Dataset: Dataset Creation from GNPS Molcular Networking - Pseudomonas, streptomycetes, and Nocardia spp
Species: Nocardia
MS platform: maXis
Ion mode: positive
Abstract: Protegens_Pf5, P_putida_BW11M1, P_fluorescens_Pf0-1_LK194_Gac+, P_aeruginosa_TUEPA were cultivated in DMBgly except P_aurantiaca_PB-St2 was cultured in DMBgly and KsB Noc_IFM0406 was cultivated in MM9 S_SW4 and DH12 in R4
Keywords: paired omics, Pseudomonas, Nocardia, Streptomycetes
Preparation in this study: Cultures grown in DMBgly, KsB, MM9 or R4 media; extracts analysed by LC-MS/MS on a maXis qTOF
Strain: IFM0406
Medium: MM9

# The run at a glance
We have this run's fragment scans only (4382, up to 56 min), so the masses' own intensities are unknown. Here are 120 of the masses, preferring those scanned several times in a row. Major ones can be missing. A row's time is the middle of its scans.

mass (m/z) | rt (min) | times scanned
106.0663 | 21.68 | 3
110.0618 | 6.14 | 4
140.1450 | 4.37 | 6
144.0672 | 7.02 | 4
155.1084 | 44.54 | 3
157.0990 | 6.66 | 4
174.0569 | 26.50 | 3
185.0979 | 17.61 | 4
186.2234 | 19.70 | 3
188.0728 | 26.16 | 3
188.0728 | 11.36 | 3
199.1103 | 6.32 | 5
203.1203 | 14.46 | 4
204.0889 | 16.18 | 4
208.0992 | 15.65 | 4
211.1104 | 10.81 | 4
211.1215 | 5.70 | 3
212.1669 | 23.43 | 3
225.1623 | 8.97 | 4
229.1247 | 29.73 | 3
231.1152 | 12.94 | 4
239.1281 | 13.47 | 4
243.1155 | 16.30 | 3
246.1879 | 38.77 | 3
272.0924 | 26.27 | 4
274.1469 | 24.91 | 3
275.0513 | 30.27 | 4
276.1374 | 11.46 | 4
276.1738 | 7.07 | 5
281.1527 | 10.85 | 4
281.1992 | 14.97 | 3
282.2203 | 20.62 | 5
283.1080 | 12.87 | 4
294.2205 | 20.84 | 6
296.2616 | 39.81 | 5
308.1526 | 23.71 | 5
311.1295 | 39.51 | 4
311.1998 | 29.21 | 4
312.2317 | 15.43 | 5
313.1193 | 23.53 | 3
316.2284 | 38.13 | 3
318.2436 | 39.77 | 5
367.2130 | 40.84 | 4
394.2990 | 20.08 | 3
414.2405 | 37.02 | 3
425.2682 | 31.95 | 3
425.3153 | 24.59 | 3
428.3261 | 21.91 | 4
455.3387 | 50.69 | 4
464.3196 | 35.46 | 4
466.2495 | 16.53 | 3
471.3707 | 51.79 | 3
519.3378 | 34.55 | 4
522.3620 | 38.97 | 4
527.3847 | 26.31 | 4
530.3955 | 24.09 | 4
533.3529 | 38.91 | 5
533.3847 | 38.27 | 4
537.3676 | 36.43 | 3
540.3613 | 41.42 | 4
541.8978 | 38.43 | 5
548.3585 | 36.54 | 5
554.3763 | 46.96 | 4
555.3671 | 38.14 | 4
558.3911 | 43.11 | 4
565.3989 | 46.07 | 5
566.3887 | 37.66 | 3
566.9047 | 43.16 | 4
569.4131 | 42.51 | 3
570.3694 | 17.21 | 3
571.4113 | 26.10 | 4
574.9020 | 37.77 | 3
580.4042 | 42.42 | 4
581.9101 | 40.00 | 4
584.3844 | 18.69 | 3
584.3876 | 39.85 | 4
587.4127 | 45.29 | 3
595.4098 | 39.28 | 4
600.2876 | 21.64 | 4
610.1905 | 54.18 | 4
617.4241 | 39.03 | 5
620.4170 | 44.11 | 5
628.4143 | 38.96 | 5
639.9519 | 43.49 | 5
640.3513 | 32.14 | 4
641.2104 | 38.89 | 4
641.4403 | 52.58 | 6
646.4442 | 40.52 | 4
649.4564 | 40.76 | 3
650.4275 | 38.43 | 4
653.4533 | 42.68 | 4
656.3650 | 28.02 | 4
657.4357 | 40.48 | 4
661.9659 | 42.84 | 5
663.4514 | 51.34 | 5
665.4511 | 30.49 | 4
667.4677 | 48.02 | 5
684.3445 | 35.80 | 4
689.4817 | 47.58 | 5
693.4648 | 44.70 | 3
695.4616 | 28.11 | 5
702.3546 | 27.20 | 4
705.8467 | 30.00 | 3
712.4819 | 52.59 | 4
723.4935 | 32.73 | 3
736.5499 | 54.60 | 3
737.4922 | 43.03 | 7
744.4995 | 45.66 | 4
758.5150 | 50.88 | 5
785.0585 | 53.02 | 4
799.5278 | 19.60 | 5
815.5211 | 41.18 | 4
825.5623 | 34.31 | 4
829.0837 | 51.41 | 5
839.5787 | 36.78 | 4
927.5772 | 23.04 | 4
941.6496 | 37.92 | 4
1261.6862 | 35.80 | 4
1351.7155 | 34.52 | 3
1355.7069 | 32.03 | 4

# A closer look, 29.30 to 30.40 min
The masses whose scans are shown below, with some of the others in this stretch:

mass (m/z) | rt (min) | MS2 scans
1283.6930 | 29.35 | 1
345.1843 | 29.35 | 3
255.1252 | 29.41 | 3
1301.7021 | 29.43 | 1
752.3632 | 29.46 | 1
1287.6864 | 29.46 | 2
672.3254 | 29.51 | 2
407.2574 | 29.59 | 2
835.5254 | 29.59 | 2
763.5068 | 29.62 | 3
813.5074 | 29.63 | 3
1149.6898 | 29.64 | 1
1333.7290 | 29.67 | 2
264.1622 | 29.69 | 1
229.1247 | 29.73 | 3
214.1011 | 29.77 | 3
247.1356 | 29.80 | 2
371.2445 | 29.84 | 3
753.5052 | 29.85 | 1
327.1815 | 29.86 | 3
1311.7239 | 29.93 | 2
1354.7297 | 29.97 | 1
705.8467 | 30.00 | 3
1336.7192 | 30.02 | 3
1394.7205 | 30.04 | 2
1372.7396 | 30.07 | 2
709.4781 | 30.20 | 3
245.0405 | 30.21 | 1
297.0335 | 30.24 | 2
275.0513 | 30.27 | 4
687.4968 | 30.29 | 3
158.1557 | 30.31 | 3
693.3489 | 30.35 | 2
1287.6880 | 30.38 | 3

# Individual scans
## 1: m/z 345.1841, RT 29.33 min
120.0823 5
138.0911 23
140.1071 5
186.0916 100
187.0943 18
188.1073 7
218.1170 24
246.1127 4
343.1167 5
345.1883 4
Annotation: Best ion formula, uncertain: C19H25N2O4+. Confidence 0.64.
Annotated peaks: 246.1127 = C14H16NO3+ loss of C5H9NO; 218.1170 = C13H16NO2+ loss of C6H9NO2; 188.1073 = C12H14NO+ loss of C7H11NO3; 186.0916 = C12H12NO+ loss of C7H13NO3; 140.1071 = C8H14NO+; 138.0911 = C8H12NO+

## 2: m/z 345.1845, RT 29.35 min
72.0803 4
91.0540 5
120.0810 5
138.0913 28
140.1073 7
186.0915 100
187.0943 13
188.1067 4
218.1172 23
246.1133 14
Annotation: Best ion formula, uncertain: C19H25N2O4+. Confidence 0.64.
Annotated peaks: 246.1133 = C14H16NO3+ loss of C5H9NO; 218.1172 = C13H16NO2+ loss of C6H9NO2; 188.1067 = C12H14NO+ loss of C7H11NO3; 186.0915 = C12H12NO+ loss of C7H13NO3; 140.1073 = C8H14NO+; 138.0913 = C8H12NO+; 120.0810 = C8H10N+; 91.0540 = C7H7+; 72.0803 = C4H10N+

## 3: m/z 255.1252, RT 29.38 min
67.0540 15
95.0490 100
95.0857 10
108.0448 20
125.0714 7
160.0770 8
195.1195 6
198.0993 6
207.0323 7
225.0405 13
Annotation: Low-mass fragments fit 95.0857 C7H11+, 67.0540 C5H7+.

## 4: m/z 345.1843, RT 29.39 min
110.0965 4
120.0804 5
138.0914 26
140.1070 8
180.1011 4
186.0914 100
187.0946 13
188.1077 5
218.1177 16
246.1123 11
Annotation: Best ion formula, uncertain: C19H25N2O4+. Confidence 0.64.
Annotated peaks: 246.1123 = C14H16NO3+ loss of C5H9NO; 218.1177 = C13H16NO2+ loss of C6H9NO2; 188.1077 = C12H14NO+ loss of C7H11NO3; 186.0914 = C12H12NO+ loss of C7H13NO3; 180.1011 = C10H14NO2+ loss of C9H11NO2; 140.1070 = C8H14NO+; 138.0914 = C8H12NO+; 120.0804 = C8H10N+; 110.0965 = C7H12N+

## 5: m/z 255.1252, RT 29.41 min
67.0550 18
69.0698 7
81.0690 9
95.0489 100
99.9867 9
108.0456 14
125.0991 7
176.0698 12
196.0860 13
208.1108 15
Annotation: Low-mass fragments fit 108.0456 C6H6NO+, 69.0698 C5H9+, 67.0550 C5H7+.

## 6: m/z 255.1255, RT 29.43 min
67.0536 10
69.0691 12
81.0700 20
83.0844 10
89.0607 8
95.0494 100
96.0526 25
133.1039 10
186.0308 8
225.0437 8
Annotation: Best ion formula, uncertain: C13H19O5+. Confidence 0.60.
Annotated peaks: 95.0494 = C6H7O+ loss of C7H12O4; 89.0607 = C4H9O2+ loss of C9H10O3; 83.0844 = C6H11+ loss of C7H8O5; 81.0700 = C6H9+ loss of C7H10O5; 69.0691 = C5H9+ loss of C8H10O5; 67.0536 = C5H7+ loss of C8H12O5

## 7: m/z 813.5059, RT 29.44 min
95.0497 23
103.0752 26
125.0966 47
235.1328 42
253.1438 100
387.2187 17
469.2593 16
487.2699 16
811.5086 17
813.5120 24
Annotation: Ion C43H73O14+, likely [M+H]+ of C43H72O14; structure open. Confidence 0.74.
Annotated peaks: 387.2187 = C23H31O5+; 253.1438 = C14H21O4+; 235.1328 = C14H19O3+; 125.0966 = C8H13O+; 103.0752 = C5H11O2+; 95.0497 = C6H7O+

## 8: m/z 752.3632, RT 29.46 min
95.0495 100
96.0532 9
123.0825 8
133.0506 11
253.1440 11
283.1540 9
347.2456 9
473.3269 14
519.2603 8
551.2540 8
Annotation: No annotation.

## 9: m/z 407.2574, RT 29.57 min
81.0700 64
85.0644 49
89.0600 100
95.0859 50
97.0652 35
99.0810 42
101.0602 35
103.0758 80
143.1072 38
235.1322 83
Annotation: Low-mass fragments fit 143.1072 C8H15O2+, 99.0810 C6H11O+, 95.0859 C7H11+, 89.0600 C4H9O2+, 81.0700 C6H9+. Often a marker: 89.0600 (polyethylene glycol unit); isomers are possible. Ranked ion formulas (unconfirmed): C22H35N2O5+, score 0.35.

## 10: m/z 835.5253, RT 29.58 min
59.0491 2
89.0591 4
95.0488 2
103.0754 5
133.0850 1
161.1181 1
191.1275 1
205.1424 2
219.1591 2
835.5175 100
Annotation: Low-mass fragments fit 161.1181 C8H17O3+, 89.0591 C4H9O2+, 59.0491 C3H7O+. Often a marker: 89.0591 (polyethylene glycol unit); isomers are possible.

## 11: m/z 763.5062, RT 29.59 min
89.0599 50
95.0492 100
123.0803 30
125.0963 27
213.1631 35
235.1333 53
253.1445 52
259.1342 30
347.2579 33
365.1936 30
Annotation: Low-mass fragments fit 89.0599 C4H9O2+. Often a marker: 89.0599 (polyethylene glycol unit); isomers are possible.

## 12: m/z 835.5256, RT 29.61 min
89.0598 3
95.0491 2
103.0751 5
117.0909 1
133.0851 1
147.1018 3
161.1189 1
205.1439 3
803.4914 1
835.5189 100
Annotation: Precursor loses CH4O to 803.4914. Low-mass fragments fit 89.0598 C4H9O2+. Often a marker: 89.0598 (polyethylene glycol unit); isomers are possible.

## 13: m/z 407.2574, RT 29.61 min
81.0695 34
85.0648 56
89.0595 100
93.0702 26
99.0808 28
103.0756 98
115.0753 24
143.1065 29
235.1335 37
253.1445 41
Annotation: Low-mass fragments fit 93.0702 C7H9+, 89.0595 C4H9O2+, 81.0695 C6H9+. Often a marker: 89.0595 (polyethylene glycol unit); isomers are possible. Ranked ion formulas (unconfirmed): C22H35N2O5+, score 0.36.

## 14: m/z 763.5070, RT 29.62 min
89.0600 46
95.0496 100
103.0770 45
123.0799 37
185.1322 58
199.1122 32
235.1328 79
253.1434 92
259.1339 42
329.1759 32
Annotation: Low-mass fragments fit 89.0600 C4H9O2+. Often a marker: 89.0600 (polyethylene glycol unit); isomers are possible.

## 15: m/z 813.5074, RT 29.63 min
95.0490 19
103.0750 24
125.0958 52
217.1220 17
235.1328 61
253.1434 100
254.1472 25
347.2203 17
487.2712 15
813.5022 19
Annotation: Ion C43H73O14+, likely [M+H]+ of C43H72O14; structure open. Confidence 0.75.
Annotated peaks: 813.5022 = C43H73O14+ precursor; 347.2203 = C21H31O4+; 253.1434 = C14H21O4+; 235.1328 = C14H19O3+; 217.1220 = C14H17O2+; 125.0958 = C8H13O+; 103.0750 = C5H11O2+; 95.0490 = C6H7O+

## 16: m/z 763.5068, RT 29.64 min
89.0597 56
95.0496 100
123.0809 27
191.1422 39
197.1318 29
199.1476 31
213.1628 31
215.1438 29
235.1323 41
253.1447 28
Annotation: Low-mass fragments fit 89.0597 C4H9O2+. Often a marker: 89.0597 (polyethylene glycol unit); isomers are possible.

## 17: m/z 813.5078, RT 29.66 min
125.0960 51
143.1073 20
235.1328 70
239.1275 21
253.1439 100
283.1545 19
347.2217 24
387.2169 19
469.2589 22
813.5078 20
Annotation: Ion C43H73O14+, likely [M+H]+ of C43H72O14; structure open. Confidence 0.75.
Annotated peaks: 387.2169 = C23H31O5+; 347.2217 = C21H31O4+; 283.1545 = C15H23O5+; 253.1439 = C14H21O4+; 239.1275 = C13H19O4+; 235.1328 = C14H19O3+; 143.1073 = C8H15O2+; 125.0960 = C8H13O+

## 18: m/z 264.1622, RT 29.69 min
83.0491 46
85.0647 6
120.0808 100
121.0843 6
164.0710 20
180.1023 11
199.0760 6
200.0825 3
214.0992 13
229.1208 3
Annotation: Ion C15H22NO3+, likely [M+H]+ of C15H21NO3; structure open. Confidence 0.95. Likely class: Carboxylic acids and derivatives.
Possible structures for C15H21NO3 [M+H]+ (probability): Phe-C6:0, CCCCCC(=O)NC(Cc1ccccc1)C(=O)O, p=10%; 2-(4-methylpentanoylamino)-3-phenylpropanoic acid, CC(C)CCC(=O)NC(Cc1ccccc1)C(=O)O, p=7%; not listed, p=83%
Annotated peaks: 214.0992 = C14H14O2+•; 180.1023 = C10H14NO2+ loss of C5H8O; 164.0710 = C9H10NO2+ loss of C6H12O; 120.0808 = C8H10N+ loss of C7H12O3; 85.0647 = C5H9O+ loss of C10H13NO2; 83.0491 = C5H7O+ loss of C10H15NO2

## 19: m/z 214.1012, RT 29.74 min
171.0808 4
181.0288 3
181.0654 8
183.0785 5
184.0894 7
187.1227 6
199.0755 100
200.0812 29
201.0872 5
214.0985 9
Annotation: Ion C12H12N3O+, likely [M+H]+ of C12H11N3O; structure open. Confidence 0.75.
Annotated peaks: 214.0985 = C12H12N3O+ precursor; 199.0755 = C11H9N3O+•

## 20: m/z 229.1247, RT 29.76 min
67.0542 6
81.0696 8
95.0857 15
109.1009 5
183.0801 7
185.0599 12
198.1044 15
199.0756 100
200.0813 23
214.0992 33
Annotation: The ion is C15H17O2+. Confidence 1.00.
Annotated peaks: 214.0992 = C14H14O2+•; 199.0756 = C13H11O2+ loss of C2H6; 198.1044 = C14H14O+•; 185.0599 = C12H9O2+ loss of C3H8; 183.0801 = C13H11O+ loss of C2H6O; 109.1009 = C8H13+ loss of C7H4O2; 95.0857 = C7H11+ loss of C8H6O2; 81.0696 = C6H9+ loss of C9H8O2; 67.0542 = C5H7+ loss of C10H10O2

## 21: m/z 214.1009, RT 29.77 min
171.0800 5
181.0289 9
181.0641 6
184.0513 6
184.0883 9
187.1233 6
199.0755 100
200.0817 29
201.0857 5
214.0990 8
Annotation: Ion C12H12N3O+, likely [M+H]+ of C12H11N3O; structure open. Confidence 0.76.
Annotated peaks: 214.0990 = C12H12N3O+ precursor; 199.0755 = C11H9N3O+•; 184.0883 = C11H10N3+ loss of CH2O; 184.0513 = C10H6N3O+ loss of C2H6

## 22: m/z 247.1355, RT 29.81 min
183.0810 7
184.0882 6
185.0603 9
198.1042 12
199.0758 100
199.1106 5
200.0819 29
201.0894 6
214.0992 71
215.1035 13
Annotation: The ion is C15H19O3+. Confidence 1.00.
Annotated peaks: 214.0992 = C14H14O2+•; 199.1106 = C14H15O+ loss of CH4O2; 199.0758 = C13H11O2+; 198.1042 = C14H14O+•; 185.0603 = C12H9O2+; 183.0810 = C13H11O+

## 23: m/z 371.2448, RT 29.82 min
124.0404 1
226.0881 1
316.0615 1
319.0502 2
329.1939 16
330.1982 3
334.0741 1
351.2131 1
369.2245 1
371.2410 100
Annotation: Best ion formula, uncertain: C18H36NaO6+. This scan alone may not settle the call. Confidence 0.72.
Annotated peaks: 371.2410 = C18H36NaO6+ precursor; 329.1939 = C15H30NaO6+ loss of C3H6

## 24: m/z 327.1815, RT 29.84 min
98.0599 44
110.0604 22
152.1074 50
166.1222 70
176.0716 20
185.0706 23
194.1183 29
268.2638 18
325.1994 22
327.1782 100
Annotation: No annotation.

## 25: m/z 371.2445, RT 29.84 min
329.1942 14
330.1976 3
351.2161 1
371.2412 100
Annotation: Best ion formula, uncertain: C18H36NaO6+. Confidence 0.60.
Annotated peaks: 371.2412 = C18H36NaO6+ precursor; 329.1942 = C15H30NaO6+ loss of C3H6

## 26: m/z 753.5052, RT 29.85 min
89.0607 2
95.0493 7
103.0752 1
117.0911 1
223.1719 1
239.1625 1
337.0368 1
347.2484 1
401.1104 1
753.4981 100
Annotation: Low-mass fragments fit 89.0607 C4H9O2+. Often a marker: 89.0607 (polyethylene glycol unit); isomers are possible.

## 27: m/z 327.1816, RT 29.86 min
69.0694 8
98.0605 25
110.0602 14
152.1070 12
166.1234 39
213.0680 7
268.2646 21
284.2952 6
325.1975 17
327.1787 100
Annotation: Low-mass fragments fit 166.1234 C10H16NO+, 69.0694 C5H9+.

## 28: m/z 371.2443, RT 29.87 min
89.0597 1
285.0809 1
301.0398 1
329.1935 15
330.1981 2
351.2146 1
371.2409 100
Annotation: Best ion formula, uncertain: C18H36NaO6+. Confidence 0.73.
Annotated peaks: 371.2409 = C18H36NaO6+ precursor; 329.1935 = C15H30NaO6+ loss of C3H6

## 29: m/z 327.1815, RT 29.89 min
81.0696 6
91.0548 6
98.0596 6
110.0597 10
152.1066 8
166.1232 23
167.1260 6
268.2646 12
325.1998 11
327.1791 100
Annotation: Low-mass fragments fit 91.0548 C7H7+, 81.0696 C6H9+. Often a marker: 91.0548 (benzyl or tropylium); isomers are possible.

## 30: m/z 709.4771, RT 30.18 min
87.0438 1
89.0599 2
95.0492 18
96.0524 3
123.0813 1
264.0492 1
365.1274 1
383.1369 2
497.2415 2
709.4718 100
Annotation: Low-mass fragments fit 89.0599 C4H9O2+, 87.0438 C4H7O2+.

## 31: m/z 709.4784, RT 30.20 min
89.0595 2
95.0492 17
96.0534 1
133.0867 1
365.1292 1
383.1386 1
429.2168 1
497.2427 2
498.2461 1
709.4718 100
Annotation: Low-mass fragments fit 133.0867 C6H13O3+, 89.0595 C4H9O2+.

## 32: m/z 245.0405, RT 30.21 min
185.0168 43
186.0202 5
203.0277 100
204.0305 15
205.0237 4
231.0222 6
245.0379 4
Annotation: Ion C12H9N2O2S+, likely [M+H]+ of C12H8N2O2S; structure open. Confidence 0.85.
Annotated peaks: 245.0379 = C12H9N2O2S+ precursor; 231.0222 = C11H7N2O2S+ loss of CH2; 203.0277 = C10H7N2OS+ loss of C2H2O

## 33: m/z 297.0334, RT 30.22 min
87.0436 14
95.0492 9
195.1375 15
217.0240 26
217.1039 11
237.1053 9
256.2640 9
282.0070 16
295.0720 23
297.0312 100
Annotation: The ion is C13H10N2NaO3S+. This ion alone may not settle the call.

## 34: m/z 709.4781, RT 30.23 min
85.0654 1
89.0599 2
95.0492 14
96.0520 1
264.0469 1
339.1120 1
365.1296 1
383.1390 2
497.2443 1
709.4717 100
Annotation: Low-mass fragments fit 89.0599 C4H9O2+, 85.0654 C5H9O+.

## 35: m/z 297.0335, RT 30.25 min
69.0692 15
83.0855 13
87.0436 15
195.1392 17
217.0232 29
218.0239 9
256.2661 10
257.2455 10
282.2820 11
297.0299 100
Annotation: The ion is C13H10N2NaO3S+. This ion alone may not settle the call.

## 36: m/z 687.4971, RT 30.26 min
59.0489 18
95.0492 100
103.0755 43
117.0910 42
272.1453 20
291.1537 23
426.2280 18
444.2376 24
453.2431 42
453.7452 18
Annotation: Low-mass fragments fit 59.0489 C3H7O+.

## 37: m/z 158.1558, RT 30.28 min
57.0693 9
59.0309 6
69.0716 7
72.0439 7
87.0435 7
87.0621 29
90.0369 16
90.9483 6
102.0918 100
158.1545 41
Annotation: Ion C9H20NO+, likely [M+H]+ of C9H19NO; structure open. Confidence 0.79.
Annotated peaks: 158.1545 = C9H20NO+ precursor; 102.0918 = C5H12NO+ loss of C4H8; 72.0439 = C3H6NO+ loss of C6H14; 57.0693 = C4H9+ loss of C5H11NO

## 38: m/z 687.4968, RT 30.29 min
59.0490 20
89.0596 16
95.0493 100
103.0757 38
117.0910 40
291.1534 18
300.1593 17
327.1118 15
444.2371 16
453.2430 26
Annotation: Low-mass fragments fit 89.0596 C4H9O2+, 59.0490 C3H7O+. Often a marker: 89.0596 (polyethylene glycol unit); isomers are possible.

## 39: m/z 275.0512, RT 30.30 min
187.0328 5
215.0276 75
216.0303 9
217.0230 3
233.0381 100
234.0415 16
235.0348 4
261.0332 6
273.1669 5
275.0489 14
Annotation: Ion C13H11N2O3S+, likely [M+H]+ of C13H10N2O3S; structure open. Confidence 0.99.
Annotated peaks: 275.0489 = C13H11N2O3S+ precursor; 261.0332 = C12H9N2O3S+ loss of CH2; 233.0381 = C11H9N2O2S+ loss of C2H2O; 215.0276 = C11H7N2OS+ loss of C2H4O2; 187.0328 = C10H7N2S+ loss of C3H4O3

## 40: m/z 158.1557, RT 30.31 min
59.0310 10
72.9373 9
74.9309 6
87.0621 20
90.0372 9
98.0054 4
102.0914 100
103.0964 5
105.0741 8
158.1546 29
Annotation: Ion C9H20NO+, likely [M+H]+ of C9H19NO; structure open. Confidence 0.80.
Annotated peaks: 158.1546 = C9H20NO+ precursor; 102.0914 = C5H12NO+ loss of C4H8

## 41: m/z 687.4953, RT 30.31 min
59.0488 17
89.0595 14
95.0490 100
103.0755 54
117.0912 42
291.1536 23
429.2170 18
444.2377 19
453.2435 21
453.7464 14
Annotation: Low-mass fragments fit 89.0595 C4H9O2+, 59.0488 C3H7O+.

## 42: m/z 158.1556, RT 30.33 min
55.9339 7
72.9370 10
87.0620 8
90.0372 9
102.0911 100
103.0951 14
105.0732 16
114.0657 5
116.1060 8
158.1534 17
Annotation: Ion C9H20NO+, likely [M+H]+ of C9H19NO; structure open. Confidence 0.84.
Annotated peaks: 158.1534 = C9H20NO+ precursor; 116.1060 = C6H14NO+ loss of C3H6; 102.0911 = C5H12NO+ loss of C4H8

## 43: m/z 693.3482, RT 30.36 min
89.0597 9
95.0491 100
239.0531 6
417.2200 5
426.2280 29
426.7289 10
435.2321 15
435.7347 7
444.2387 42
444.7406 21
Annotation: Low-mass fragments fit 89.0597 C4H9O2+.

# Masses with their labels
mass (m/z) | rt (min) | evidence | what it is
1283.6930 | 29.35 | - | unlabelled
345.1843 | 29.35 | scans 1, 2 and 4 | tentatively C19H25N2O4+
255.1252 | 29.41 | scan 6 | tentatively C13H19O5+
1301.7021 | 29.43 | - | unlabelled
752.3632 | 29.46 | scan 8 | unlabelled
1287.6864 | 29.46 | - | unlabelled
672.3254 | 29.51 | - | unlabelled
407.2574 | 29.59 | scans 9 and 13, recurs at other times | unlabelled (perhaps background, or a peak's tail)
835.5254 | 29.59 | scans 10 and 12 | unlabelled
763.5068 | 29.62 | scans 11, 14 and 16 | unlabelled
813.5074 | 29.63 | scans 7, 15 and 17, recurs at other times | probably C43H72O14 [M+H]+ (perhaps background, or a peak's tail)
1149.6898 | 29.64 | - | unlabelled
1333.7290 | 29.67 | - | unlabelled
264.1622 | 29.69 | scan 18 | probably C15H21NO3 [M+H]+
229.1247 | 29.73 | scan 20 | C15H17O2+
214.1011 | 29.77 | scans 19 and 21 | probably C12H11N3O [M+H]+
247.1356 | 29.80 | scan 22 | C15H19O3+
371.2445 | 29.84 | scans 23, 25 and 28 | tentatively C18H36NaO6+
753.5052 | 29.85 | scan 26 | unlabelled
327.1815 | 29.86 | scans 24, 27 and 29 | unlabelled
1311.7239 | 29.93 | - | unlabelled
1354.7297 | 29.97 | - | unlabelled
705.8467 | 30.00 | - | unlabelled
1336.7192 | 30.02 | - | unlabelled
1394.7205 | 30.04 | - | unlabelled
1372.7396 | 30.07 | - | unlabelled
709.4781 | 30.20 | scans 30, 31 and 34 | unlabelled
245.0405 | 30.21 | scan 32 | probably C12H8N2O2S [M+H]+
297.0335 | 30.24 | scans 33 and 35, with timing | probably [M+Na]+ of the molecule that gives 275.0513 (C13H10N2O3S)
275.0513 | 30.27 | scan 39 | probably C13H10N2O3S [M+H]+
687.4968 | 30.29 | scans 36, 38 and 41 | unlabelled
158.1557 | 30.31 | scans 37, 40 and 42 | probably C9H19NO [M+H]+
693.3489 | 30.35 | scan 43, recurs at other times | unlabelled (perhaps background, or a peak's tail)
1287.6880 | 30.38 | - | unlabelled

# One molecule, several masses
- At 30.27 min, 2 masses probably come from one molecule, C13H10N2O3S: 275.0513 [M+H]+ and 297.0335 [M+Na]+.